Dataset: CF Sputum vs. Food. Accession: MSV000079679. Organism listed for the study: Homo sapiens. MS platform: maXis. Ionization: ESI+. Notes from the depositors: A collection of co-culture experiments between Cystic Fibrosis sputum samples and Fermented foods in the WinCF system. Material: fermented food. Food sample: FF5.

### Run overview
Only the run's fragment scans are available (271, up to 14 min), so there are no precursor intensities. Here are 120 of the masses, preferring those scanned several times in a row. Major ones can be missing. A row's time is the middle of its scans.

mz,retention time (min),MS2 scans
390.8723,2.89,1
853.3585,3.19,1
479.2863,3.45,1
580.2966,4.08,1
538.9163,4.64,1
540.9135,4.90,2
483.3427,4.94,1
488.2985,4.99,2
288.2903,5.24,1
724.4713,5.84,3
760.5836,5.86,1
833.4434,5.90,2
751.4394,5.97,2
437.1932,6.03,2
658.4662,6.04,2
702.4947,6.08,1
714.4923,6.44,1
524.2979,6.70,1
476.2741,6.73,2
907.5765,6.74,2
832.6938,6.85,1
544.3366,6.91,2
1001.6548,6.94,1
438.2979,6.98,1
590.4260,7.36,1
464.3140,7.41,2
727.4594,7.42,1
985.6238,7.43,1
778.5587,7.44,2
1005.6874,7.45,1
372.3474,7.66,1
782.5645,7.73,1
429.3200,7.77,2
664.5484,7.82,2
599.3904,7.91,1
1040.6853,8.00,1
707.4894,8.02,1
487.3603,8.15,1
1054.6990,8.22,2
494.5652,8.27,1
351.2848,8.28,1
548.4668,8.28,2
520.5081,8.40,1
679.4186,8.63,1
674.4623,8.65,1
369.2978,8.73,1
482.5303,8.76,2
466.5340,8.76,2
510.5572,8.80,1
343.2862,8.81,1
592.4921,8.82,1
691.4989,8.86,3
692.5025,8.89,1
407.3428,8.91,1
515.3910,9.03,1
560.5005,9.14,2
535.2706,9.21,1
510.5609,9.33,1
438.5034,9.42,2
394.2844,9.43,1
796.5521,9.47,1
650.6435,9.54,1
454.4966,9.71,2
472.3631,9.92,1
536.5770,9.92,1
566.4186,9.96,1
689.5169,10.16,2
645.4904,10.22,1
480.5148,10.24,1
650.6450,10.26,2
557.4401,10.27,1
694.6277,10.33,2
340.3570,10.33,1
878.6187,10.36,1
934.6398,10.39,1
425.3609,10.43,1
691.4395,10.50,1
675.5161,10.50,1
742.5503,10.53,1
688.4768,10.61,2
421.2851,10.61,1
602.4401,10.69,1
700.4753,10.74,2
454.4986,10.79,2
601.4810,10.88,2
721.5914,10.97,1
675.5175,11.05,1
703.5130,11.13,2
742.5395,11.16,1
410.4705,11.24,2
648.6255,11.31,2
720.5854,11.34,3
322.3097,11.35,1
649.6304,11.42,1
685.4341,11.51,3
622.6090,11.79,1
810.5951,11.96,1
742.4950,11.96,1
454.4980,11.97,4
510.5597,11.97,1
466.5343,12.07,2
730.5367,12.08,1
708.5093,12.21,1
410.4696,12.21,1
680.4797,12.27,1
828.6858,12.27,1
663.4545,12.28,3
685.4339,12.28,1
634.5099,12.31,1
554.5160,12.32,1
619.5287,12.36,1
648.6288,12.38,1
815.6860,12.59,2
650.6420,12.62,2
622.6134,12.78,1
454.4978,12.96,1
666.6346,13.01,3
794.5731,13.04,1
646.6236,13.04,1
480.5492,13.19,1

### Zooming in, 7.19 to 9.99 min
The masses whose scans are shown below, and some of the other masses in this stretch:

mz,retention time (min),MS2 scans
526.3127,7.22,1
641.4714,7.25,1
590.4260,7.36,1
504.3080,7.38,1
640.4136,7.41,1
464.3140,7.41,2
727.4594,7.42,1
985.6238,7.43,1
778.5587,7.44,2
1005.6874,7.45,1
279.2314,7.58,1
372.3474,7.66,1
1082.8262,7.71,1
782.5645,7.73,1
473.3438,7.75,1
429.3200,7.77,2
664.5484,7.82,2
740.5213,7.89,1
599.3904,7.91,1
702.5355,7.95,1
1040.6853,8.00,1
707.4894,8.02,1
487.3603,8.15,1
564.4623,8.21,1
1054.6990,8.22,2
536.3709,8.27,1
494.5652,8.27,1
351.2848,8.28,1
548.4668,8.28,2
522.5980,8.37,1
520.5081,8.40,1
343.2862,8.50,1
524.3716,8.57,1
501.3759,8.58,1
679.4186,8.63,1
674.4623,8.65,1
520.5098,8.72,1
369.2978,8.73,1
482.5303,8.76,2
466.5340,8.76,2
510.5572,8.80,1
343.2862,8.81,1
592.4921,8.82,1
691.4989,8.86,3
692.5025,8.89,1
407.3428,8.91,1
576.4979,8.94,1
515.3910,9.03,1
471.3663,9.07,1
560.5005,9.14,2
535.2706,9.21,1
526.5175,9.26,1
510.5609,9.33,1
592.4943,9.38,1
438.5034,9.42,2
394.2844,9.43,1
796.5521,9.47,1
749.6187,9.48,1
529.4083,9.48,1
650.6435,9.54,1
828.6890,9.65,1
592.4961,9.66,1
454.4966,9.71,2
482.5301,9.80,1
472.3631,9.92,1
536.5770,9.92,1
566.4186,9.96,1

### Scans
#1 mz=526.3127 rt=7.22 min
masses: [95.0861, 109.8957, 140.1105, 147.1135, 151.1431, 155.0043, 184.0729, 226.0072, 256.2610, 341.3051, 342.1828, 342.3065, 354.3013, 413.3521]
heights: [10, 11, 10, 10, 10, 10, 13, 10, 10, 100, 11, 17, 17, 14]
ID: A weak lead: LPS 18:0, C24H48NO9P, [M+H]+.
Annotated peaks:
  354.3013: C21H40NO3+
  341.3051: C21H41O3+
  95.0861: C7H11+

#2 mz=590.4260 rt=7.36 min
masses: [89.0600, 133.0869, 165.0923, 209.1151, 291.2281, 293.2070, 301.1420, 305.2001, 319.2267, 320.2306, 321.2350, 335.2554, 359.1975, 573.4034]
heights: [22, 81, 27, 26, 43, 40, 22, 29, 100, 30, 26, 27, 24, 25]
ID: The ion is C31H60NO9+. A better scan would help confirm this.

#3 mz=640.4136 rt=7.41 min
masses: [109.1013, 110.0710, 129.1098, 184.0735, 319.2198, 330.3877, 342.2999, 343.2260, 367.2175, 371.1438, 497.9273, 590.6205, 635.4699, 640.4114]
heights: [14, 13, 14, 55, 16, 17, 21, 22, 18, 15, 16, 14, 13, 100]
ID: Small ions: 110.0710 C5H8N3+, 109.1013 C8H13+.

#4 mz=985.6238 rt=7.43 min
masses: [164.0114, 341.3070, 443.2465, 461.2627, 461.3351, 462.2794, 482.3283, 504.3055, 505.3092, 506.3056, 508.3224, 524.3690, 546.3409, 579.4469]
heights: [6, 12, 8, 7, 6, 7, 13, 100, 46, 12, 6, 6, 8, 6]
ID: A weak lead: LPE 18:0, C23H48NO7P, [2M+Na]+. Another ion of the same compound would help confirm this.
Annotated peaks:
  546.3409: C24H53NO10P+

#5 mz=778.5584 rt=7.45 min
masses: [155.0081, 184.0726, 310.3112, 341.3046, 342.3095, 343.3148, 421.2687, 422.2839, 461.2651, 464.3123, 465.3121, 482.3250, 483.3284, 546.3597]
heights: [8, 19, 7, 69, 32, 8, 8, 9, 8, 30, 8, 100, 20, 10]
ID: Tentative composition C41H81NO10P+. Class: Glycerophospholipids.
Annotated peaks:
  482.3250: C23H49NO7P+
  464.3123: C23H47NO6P+
  461.2651: C23H42O7P+
  341.3046: C21H41O3+
  310.3112: C20H40NO+

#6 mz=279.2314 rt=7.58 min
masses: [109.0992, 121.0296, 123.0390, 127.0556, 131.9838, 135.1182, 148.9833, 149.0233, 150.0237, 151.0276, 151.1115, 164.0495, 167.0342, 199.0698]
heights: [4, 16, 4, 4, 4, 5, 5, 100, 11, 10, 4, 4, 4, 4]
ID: Tentative composition C18H31O2+. Much of the strong signal is not assigned to this ion.

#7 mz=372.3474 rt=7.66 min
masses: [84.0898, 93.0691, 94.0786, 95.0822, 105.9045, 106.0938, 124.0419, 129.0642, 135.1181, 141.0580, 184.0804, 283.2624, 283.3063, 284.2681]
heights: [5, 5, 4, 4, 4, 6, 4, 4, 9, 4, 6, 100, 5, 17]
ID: Tentative composition C22H46NO3+.
Annotated peaks:
  283.2624: C18H35O2+
  93.0691: C7H9+

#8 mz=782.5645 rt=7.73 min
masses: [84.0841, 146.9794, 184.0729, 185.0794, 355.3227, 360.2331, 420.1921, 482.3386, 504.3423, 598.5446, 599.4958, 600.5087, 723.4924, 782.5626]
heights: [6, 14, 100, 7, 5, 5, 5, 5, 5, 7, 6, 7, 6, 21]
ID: Tentative composition C42H82NNaO8P+.
Annotated peaks:
  782.5626: C42H82NNaO8P+ (precursor)
  723.4924: C39H73NaO8P+
  600.5087: C33H72NNaO4P+
  504.3423: C24H52NNaO6P+
  360.2331: C25H30NO+
  355.3227: C22H43O3+
  185.0794: C7H14NaO4+

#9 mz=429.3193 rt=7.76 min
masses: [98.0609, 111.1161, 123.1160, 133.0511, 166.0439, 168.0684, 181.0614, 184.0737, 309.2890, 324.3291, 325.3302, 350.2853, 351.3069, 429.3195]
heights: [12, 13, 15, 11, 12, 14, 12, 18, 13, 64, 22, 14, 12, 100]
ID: Small ions: 133.0511 C6H5N4+, 98.0609 C5H8NO+.

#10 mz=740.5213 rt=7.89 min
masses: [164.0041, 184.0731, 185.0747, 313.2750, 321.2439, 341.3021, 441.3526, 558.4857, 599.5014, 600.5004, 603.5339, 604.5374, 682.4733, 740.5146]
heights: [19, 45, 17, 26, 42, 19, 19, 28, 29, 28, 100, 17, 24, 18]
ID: Tentative composition C41H75NO8P+. Class: Glycerophospholipids.
Annotated peaks:
  603.5339: C39H71O4+
  600.5004: C38H66NO4+
  599.5014: C39H67O4+
  321.2439: C20H33O3+
  313.2750: C19H37O3+

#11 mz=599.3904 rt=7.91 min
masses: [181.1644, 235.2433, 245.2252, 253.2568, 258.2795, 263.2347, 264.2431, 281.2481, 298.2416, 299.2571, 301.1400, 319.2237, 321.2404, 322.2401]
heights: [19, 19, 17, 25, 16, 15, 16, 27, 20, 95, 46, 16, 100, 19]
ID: No annotation.

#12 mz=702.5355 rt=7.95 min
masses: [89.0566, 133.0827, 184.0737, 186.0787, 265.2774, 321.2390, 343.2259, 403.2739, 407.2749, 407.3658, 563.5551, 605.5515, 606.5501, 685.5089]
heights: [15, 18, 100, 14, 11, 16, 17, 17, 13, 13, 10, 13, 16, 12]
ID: Losses from the precursor: NH3 to 685.5089.

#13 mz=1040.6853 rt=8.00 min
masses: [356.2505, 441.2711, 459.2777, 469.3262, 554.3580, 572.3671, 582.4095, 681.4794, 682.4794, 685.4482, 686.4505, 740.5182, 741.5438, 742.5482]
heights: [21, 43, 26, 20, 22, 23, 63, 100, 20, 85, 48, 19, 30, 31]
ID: Tentative composition C52H94N7O14+.
Possible structures for C52H93N7O14 [M+H]+ (probability):
  Gageostatin A, CCC(C)CCCCCCCC(O)CC(=O)NC(CCC(=O)O)C(=O)NC(CC(C)C)C(=O)NC(CC(C)C)C(=O)NC(C(=O)NC(CC(=O)O)C(=O)NC(CC(C)C)C(=O)NC(CC(C)C)C(=O)O)C(C)C (18%)
  CC(C)CCCCCCCCC(O)CC(=O)NC(CCC(=O)O)C(=O)NC(CC(C)C)C(=O)NC(CC(C)C)C(=O)NC(C(=O)NC(CC(=O)O)C(=O)NC(CC(C)C)C(=O)NC(CC(C)C)C(=O)O)C(C)C (8%)
  CC(C)CCCCCCCC(O)CC(=O)NC(CCC(=O)O)C(=O)NC(CC(=O)NC(CC(C)C)C(=O)NC(C(=O)NC(CC(=O)O)C(=O)NC(CC(C)C)C(=O)NC(CC(C)C)C(=O)O)C(C)C)CC(C)C (5%)
  none of these (69%)
Annotated peaks:
  356.2505: C13H34N5O6+

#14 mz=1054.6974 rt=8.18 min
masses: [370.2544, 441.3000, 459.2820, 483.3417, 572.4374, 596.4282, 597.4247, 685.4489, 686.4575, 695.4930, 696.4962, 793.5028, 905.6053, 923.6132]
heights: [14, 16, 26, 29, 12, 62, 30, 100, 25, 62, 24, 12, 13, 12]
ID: Tentative composition C53H96N7O14+.
Possible structures for C53H95N7O14 [M+H]+ (probability):
  Gageostatin B, CCC(C)CC(C)CCCCCC(O)CC(=O)NC(CCC(=O)O)C(=O)NC(CC(C)C)C(=O)NC(CC(C)C)C(=O)NC(C(=O)NC(CC(=O)O)C(=O)NC(CC(C)C)C(=O)NC(CC(C)C)C(=O)O)C(C)C (9%)
  CCC(C)CCCCCCCCC(O)CC(=O)NC(CCC(=O)O)C(=O)NC(CC(C)C)C(=O)NC(CC(C)C)C(=O)NC(C(=O)NC(CC(=O)O)C(=O)NC(CC(C)C)C(=O)NC(CC(C)C)C(=O)O)C(C)C (5%)
  CCC(C)CCCCCCCC(O)CC(=O)NC(CCC(=O)O)C(=O)NC(CC(=O)NC(CC(C)C)C(=O)NC(C(=O)NC(CC(=O)O)C(=O)NC(CC(C)C)C(=O)NC(CC(C)C)C(=O)O)C(C)C)CC(C)C (4%)
  none of these (82%)
Annotated peaks:
  793.5028: C39H73N2O14+

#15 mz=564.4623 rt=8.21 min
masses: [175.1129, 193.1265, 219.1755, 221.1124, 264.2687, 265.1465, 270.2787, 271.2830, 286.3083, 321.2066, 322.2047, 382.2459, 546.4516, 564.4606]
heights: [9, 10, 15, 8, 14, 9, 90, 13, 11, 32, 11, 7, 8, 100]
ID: Tentative composition C34H62NO5+.
Annotated peaks:
  564.4606: C34H62NO5+ (precursor)
  546.4516: C34H60NO4+
  321.2066: C19H29O4+
  270.2787: C17H36NO+
  264.2687: C18H34N+
  219.1755: C15H23O+
  175.1129: C12H15O+

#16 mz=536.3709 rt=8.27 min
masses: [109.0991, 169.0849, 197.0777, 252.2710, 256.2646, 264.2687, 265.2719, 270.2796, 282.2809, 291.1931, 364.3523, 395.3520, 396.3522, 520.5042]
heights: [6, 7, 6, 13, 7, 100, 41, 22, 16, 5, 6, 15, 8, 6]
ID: Tentative composition C27H55NO7P+. A better scan would help confirm this.
Annotated peaks:
  395.3520: C25H47O3+
  282.2809: C18H36NO+
  270.2796: C17H36NO+
  264.2687: C18H34N+
  256.2646: C16H34NO+

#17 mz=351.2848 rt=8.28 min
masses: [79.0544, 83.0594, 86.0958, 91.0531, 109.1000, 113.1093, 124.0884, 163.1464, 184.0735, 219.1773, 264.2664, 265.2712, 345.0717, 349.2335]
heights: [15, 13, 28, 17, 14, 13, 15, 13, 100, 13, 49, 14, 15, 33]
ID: Small ions: 86.0958 C5H12N+, 79.0544 C6H7+.

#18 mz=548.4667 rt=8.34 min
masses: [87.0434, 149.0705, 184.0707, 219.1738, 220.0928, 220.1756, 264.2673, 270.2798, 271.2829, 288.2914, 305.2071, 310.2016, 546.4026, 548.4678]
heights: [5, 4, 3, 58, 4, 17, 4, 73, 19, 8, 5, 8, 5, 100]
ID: Candidate ion formulas, none certain: C34H62NO4+ 0.78. If C34H62NO4+: fragment formulas: 310.2016 C17H28NO4+, 288.2914 C17H38NO2+, 270.2798 C17H36NO+, 219.1738 C15H23O+, 87.0434 C4H7O2+.

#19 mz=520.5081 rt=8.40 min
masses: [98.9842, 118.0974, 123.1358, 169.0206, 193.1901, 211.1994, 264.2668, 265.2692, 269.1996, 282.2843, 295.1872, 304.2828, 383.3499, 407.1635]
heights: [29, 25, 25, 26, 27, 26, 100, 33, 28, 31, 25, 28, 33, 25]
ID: Tentative composition C34H66NO2+. Much of the strong signal is not assigned to this ion.

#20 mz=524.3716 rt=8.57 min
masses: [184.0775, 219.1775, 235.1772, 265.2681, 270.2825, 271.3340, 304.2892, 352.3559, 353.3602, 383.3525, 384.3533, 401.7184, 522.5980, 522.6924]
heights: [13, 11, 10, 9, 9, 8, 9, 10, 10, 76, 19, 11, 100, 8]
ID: The ion is C26H55NO7P+.

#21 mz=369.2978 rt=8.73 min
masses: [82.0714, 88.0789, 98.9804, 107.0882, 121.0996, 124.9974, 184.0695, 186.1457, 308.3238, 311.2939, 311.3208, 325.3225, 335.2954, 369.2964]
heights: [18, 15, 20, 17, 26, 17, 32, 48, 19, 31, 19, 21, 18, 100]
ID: Unassigned.

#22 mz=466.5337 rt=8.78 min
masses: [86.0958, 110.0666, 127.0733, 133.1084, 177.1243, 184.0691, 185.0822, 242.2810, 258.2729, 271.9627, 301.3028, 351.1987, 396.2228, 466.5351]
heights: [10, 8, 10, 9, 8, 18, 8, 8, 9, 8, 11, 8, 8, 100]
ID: Tentative composition C32H68N+. A better scan would help confirm this.

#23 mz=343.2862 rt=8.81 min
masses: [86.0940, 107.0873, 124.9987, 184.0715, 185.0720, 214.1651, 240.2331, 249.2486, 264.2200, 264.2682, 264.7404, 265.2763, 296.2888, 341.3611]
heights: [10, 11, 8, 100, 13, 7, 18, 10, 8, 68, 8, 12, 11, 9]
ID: No confident match or formula.

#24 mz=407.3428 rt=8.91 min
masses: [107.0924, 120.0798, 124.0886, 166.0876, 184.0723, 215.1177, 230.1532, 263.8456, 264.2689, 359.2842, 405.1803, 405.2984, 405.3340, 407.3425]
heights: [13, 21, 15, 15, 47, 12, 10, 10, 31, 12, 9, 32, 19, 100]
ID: No confident match or formula.

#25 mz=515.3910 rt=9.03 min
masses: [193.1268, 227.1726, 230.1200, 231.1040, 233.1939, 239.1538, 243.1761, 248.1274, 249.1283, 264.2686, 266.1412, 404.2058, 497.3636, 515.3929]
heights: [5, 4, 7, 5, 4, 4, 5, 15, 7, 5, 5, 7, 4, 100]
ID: Unassigned.

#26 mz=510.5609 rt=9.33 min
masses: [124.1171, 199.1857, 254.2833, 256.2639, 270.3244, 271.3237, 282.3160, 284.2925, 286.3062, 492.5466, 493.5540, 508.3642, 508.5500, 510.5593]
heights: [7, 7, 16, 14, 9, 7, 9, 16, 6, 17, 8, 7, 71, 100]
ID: The ion is C34H72NO+. A better scan would help confirm this.

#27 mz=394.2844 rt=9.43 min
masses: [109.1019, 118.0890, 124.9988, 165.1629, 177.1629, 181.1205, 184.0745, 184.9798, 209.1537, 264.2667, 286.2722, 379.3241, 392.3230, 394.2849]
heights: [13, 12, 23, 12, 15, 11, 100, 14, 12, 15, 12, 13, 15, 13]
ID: Small ions: 109.1019 C8H13+.

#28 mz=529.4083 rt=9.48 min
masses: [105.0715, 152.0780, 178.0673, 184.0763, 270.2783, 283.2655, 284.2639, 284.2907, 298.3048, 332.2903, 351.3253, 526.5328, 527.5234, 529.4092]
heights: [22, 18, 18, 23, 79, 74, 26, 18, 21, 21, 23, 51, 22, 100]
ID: Unassigned.

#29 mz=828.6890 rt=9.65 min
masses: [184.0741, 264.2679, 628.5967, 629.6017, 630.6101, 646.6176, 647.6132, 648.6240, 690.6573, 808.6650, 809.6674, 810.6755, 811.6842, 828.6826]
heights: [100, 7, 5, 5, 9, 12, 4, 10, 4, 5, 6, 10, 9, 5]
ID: Lipid: PC O-40:2 (C48H94NO7P, [M+H]+). Only the total of carbons and double bonds is known.
Annotated peaks:
  828.6826: C48H95NO7P+ (precursor)
  810.6755: C48H93NO6P+
  264.2679: C18H34N+

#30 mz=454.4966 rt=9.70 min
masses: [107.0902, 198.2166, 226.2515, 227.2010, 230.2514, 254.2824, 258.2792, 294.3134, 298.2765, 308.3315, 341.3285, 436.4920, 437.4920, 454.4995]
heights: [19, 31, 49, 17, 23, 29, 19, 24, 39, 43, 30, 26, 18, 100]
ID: Tentative composition C30H64NO+. A better scan would help confirm this. Much of the strong signal is not assigned to this ion.

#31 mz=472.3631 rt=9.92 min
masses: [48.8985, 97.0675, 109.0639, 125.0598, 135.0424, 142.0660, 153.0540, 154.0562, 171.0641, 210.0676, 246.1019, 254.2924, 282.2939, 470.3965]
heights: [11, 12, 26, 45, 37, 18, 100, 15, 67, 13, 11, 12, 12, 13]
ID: Tentative composition C26H50NO6+.

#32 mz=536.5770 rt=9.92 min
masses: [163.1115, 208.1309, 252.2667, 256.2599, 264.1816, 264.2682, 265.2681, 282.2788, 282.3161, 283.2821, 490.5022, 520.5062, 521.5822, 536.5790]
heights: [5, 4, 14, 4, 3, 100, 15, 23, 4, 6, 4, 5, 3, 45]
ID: Tentative composition C36H74NO+. A better scan would help confirm this.
Annotated peaks:
  536.5790: C36H74NO+ (precursor)
  282.2788: C18H36NO+
  264.2682: C18H34N+

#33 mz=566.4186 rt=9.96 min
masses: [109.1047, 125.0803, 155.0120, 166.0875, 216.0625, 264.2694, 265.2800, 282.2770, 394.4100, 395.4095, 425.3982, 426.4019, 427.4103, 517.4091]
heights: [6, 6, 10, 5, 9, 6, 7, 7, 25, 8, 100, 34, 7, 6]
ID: Lipid: LPE 24:0 (C29H60NO7P, [M+H]+).
Annotated peaks:
  425.3982: C27H53O3+
  264.2694: C18H34N+
  216.0625: C5H15NO6P+

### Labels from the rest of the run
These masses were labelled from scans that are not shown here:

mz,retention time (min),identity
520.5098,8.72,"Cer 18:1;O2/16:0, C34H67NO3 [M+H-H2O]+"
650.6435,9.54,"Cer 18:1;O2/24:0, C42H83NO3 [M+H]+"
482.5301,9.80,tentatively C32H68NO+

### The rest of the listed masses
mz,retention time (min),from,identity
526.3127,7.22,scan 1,"tentatively LPS 18:0, C24H48NO9P [M+H]+"
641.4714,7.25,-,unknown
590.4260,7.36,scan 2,probably C31H60NO9+
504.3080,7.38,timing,probably [M+Na]+ of the molecule that gives 985.6238 (tentatively LPE 18:0)
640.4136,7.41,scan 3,unknown
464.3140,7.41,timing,probably [M+H-H2O]+ of the molecule that gives 985.6238 (tentatively LPE 18:0)
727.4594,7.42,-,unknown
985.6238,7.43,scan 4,"tentatively LPE 18:0, C23H48NO7P [2M+Na]+"
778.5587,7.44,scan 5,tentatively C41H81NO10P+
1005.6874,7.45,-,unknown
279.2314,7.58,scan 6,tentatively C18H31O2+ (the spectrum may be mixed)
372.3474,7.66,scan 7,tentatively C22H46NO3+
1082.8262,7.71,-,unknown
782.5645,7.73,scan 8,tentatively C42H82NNaO8P+
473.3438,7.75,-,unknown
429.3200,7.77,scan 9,unknown
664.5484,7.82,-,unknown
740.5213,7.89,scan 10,tentatively C41H75NO8P+
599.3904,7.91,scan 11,unknown
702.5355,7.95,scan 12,unknown
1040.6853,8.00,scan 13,tentatively C52H94N7O14+
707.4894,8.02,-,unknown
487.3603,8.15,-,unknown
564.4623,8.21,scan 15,tentatively C34H62NO5+
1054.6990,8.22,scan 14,tentatively C53H96N7O14+
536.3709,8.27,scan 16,tentatively C27H55NO7P+
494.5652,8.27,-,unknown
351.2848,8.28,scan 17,unknown
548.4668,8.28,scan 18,unknown
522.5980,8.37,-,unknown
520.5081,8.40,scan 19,tentatively C34H66NO2+ (the spectrum may be mixed)
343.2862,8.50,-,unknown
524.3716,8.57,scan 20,probably C26H55NO7P+
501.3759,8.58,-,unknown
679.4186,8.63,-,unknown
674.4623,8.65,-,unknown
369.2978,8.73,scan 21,unknown
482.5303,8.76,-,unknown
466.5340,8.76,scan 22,tentatively C32H68N+
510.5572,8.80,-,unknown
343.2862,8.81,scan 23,unknown
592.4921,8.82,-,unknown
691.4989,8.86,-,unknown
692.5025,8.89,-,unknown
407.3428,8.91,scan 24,unknown
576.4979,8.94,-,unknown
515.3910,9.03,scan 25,unknown
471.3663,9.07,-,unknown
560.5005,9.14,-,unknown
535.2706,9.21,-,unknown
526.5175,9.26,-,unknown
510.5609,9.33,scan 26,probably C34H72NO+
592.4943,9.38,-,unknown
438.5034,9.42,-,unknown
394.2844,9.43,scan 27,unknown
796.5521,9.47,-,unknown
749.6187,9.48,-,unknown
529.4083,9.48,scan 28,unknown
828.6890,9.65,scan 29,"PC O-40:2, C48H94NO7P [M+H]+"
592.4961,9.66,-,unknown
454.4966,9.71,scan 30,tentatively C30H64NO+ (the spectrum may be mixed)
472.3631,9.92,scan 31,tentatively C26H50NO6+
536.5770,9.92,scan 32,tentatively C36H74NO+
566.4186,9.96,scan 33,"LPE 24:0, C29H60NO7P [M+H]+"

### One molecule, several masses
- At 7.43 min, 3 masses probably come from one molecule, tentatively LPE 18:0 (C23H48NO7P): 985.6238 [2M+Na]+, 504.3080 [M+Na]+ and 464.3140 [M+H-H2O]+.